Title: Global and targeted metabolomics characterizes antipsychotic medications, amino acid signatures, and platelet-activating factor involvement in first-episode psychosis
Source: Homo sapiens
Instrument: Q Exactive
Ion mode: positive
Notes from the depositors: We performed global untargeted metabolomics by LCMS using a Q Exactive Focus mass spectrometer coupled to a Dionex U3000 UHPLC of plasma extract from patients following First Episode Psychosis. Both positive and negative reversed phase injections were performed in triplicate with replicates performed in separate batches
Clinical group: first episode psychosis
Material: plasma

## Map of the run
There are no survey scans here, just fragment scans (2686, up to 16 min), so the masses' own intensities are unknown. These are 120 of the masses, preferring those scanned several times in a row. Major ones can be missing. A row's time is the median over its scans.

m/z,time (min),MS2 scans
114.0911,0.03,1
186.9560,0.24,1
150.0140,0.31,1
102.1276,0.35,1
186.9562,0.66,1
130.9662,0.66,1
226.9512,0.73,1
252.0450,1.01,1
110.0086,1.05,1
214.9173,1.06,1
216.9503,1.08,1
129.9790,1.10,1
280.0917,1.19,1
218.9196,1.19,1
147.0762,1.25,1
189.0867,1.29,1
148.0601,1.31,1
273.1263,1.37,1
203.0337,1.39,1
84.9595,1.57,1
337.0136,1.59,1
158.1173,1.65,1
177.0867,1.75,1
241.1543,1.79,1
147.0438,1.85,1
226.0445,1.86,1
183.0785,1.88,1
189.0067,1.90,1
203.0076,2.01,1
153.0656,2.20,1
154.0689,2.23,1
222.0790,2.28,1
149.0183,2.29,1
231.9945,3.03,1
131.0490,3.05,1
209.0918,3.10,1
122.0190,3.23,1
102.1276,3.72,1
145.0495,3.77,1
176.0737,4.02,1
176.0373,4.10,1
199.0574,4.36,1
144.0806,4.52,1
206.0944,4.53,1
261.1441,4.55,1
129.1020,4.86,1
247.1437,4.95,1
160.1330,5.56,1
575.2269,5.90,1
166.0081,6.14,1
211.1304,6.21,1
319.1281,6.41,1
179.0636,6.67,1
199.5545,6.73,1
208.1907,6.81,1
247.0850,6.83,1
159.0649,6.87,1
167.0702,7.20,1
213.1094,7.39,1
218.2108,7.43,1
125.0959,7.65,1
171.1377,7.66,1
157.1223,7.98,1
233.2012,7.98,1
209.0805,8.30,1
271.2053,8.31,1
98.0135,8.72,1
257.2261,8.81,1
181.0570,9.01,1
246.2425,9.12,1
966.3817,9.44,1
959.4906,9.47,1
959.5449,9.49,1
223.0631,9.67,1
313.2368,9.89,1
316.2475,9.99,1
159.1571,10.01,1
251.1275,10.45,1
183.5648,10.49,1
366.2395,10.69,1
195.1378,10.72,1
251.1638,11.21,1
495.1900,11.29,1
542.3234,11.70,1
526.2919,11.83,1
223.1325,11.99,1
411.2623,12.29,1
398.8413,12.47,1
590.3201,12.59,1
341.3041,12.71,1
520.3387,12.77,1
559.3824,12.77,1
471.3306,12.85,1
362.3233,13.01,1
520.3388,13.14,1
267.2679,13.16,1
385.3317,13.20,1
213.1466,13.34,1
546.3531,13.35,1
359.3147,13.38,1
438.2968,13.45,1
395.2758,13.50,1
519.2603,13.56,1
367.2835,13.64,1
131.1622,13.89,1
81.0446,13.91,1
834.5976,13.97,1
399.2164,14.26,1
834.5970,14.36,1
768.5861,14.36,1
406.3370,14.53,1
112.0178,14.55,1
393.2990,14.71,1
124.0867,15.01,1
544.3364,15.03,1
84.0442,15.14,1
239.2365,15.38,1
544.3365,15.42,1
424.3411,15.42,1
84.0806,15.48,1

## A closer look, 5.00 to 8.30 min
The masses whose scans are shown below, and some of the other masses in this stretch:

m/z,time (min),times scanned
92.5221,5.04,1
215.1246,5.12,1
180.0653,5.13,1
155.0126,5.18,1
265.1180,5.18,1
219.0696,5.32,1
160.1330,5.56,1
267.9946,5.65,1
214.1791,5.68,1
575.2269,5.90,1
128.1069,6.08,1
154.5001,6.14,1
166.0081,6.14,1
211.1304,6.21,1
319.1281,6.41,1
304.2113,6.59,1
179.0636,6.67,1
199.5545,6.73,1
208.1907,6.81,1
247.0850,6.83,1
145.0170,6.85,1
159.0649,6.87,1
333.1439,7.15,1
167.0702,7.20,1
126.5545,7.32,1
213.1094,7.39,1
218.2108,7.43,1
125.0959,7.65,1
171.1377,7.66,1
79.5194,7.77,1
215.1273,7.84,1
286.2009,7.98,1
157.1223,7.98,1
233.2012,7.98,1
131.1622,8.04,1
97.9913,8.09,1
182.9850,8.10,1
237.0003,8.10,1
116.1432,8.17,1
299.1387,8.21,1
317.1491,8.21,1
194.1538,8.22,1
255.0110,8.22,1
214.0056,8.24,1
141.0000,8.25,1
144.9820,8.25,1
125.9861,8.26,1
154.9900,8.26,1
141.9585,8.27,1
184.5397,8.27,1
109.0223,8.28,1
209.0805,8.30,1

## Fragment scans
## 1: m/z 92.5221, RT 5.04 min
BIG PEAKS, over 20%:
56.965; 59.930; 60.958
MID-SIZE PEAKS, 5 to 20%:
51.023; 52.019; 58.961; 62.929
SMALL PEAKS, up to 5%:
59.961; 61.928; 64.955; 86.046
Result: No confident match or formula.

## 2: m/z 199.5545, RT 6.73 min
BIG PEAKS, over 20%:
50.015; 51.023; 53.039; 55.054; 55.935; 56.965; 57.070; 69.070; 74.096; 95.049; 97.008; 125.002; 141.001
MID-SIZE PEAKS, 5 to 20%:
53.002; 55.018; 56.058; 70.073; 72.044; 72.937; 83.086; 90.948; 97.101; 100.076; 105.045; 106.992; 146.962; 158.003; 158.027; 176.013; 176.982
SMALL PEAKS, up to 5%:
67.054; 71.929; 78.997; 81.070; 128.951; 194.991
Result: Not annotated.

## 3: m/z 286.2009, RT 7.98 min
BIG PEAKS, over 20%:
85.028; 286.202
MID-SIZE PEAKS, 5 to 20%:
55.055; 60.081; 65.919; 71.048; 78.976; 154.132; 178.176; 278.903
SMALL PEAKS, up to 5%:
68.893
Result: Ion formula C15H28NO4+; adduct and structure open. Class: Fatty Acyls. A better scan would help confirm this.
Peaks:
- 286.202: C15H28NO4+ precursor
- 85.028: C4H5O2+
- 60.081: C3H10N+
- 55.055: C4H7+

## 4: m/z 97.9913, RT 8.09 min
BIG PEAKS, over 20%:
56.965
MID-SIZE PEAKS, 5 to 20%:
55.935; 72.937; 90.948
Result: Likely inorganic or metal-containing ion.

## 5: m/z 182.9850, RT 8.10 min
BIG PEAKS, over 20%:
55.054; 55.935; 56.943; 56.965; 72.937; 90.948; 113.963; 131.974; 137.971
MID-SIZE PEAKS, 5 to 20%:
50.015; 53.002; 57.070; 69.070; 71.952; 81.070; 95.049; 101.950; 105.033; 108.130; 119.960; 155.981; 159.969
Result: Likely inorganic or metal-containing ion.

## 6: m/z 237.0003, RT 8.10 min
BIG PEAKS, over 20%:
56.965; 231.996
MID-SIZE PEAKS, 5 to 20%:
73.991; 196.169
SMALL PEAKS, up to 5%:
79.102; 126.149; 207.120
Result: Reads as calcium adduct ion (CaC8H9N2O2S+).

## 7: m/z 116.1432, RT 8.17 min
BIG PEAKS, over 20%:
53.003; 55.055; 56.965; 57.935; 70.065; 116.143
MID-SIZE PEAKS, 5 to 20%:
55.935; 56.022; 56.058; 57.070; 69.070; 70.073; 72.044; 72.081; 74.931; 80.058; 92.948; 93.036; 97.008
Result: Losses from the precursor: C3H9N to 57.070. Small ions: 72.081 C4H10N+, 57.070 C4H9+.

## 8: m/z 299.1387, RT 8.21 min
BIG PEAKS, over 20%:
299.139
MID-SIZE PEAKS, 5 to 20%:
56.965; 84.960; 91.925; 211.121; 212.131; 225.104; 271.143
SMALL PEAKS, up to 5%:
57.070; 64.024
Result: Tentative composition C17H19N2O3+. This ion alone may not settle the call.

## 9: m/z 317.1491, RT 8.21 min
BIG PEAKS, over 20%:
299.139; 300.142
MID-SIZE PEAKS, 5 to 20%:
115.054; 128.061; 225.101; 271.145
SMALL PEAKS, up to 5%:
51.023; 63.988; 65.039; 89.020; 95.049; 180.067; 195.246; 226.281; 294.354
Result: Tentative composition C17H21N2O4+.
Peaks:
- 299.139: C17H19N2O3+
- 271.145: C16H19N2O2+
- 115.054: C9H7+
- 95.049: C6H7O+
- 65.039: C5H5+

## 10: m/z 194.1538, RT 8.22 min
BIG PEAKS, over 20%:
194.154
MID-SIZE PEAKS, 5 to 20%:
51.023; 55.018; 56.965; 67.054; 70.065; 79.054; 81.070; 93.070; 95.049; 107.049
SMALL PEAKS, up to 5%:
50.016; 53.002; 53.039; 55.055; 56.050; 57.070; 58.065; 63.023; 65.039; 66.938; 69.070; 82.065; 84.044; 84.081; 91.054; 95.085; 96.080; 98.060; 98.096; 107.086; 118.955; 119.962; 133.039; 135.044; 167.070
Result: Tentative composition C12H20NO+.
Peaks:
- 194.154: C12H20NO+ precursor
- 107.086: C8H11+
- 107.049: C7H7O+
- 98.096: C6H12N+
- 98.060: C5H8NO+
- 96.080: C6H10N+
- 95.085: C7H11+
- 95.049: C6H7O+
- 93.070: C7H9+
- 91.054: C7H7+
- 84.081: C5H10N+
- 84.044: C4H6NO+
- 82.065: C5H8N+
- 81.070: C6H9+
- 79.054: C6H7+
- 70.065: C4H8N+
- 69.070: C5H9+
- 67.054: C5H7+
- 65.039: C5H5+
- 63.023: C5H3+
- 58.065: C3H8N+
- 57.070: C4H9+
- 56.050: C3H6N+
- 55.055: C4H7+
- 55.018: C3H3O+
- 53.039: C4H5+
- 53.002: C3HO+
- 51.023: C4H3+
- 50.016: C4H2+•

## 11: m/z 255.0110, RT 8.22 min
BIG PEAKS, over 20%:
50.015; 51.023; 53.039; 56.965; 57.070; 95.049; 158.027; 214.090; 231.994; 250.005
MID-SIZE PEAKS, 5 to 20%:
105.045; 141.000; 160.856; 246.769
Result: Small ions: 53.039 C4H5+, 51.023 C4H3+.

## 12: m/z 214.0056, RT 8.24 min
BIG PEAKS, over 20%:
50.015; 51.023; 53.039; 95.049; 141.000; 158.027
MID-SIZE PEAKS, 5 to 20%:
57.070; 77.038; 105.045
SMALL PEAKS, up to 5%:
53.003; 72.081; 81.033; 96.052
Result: No annotation.

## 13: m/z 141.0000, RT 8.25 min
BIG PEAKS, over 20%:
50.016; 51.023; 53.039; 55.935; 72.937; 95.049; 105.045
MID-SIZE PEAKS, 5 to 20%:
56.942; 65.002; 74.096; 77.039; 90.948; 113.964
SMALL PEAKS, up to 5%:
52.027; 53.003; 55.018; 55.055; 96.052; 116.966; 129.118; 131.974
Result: Ion formula C6H5O2S+; adduct and structure open. Some main peaks are unassigned, so the spectrum may be mixed.

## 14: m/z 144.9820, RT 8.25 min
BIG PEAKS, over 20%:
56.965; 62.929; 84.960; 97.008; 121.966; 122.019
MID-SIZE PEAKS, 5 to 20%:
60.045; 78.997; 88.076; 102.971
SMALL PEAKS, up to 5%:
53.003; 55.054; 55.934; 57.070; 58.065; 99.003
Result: Unknown.

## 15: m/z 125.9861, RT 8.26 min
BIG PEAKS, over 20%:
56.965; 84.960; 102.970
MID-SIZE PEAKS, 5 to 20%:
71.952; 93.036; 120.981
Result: Likely inorganic or metal-containing ion.

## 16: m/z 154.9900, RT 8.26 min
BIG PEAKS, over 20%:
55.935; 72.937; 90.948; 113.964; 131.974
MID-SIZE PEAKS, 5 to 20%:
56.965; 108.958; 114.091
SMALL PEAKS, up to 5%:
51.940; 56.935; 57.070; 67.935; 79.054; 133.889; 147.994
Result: Likely inorganic or metal-containing ion.

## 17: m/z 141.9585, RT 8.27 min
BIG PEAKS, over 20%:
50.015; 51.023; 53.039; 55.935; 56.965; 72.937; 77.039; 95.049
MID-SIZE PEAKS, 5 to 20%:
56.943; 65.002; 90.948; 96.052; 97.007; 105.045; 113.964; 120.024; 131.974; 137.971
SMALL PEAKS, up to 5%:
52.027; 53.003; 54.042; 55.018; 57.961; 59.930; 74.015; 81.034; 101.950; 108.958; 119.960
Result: Reads as iron adduct ion (FeC3H4NO2+).

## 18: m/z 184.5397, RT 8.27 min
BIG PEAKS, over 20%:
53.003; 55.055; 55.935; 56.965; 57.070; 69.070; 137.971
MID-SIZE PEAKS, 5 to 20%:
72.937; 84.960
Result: Not annotated.

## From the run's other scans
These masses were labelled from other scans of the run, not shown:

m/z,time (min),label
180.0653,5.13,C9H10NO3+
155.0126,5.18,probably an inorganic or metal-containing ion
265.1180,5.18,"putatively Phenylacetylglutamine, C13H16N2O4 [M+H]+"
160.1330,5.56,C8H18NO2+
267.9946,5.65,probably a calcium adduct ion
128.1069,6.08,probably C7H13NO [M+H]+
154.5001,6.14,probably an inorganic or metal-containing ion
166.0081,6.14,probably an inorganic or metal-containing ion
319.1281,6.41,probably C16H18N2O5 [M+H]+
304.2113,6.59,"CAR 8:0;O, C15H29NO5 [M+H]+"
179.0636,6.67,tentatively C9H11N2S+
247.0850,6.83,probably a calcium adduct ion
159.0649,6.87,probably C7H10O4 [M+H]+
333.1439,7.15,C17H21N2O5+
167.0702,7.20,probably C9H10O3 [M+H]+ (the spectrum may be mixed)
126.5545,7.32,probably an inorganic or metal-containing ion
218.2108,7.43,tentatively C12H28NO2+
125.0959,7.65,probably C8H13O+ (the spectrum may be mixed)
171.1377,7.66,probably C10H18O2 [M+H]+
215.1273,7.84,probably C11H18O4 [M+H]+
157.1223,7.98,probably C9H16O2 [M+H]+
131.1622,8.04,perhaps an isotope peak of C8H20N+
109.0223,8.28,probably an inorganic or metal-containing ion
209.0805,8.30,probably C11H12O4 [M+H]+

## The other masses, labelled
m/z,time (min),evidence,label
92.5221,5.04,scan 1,not assigned
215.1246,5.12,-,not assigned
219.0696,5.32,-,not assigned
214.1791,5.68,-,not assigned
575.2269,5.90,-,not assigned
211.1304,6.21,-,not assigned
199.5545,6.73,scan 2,not assigned
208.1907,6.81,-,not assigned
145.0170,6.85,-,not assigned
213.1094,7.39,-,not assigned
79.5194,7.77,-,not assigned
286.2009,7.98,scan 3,probably C15H28NO4+
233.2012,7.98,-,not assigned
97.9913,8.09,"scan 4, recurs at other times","probably an inorganic or metal-containing ion (perhaps background, or a peak's tail)"
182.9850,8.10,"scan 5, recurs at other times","probably an inorganic or metal-containing ion (perhaps background, or a peak's tail)"
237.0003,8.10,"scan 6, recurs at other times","probably a calcium adduct ion (perhaps background, or a peak's tail)"
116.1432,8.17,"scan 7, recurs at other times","not assigned (perhaps background, or a peak's tail)"
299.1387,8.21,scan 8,tentatively C17H19N2O3+
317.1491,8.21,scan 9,tentatively C17H21N2O4+
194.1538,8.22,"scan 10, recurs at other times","tentatively C12H20NO+ (perhaps background, or a peak's tail)"
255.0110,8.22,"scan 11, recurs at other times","not assigned (perhaps background, or a peak's tail)"
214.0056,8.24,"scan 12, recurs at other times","not assigned (perhaps background, or a peak's tail)"
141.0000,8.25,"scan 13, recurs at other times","probably C6H5O2S+ (the spectrum may be mixed) (perhaps background, or a peak's tail)"
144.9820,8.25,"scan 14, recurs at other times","not assigned (perhaps background, or a peak's tail)"
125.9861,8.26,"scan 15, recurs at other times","probably an inorganic or metal-containing ion (perhaps background, or a peak's tail)"
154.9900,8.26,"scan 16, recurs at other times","probably an inorganic or metal-containing ion (perhaps background, or a peak's tail)"
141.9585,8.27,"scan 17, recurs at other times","probably an iron adduct ion (perhaps background, or a peak's tail)"
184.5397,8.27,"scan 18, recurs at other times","not assigned (perhaps background, or a peak's tail)"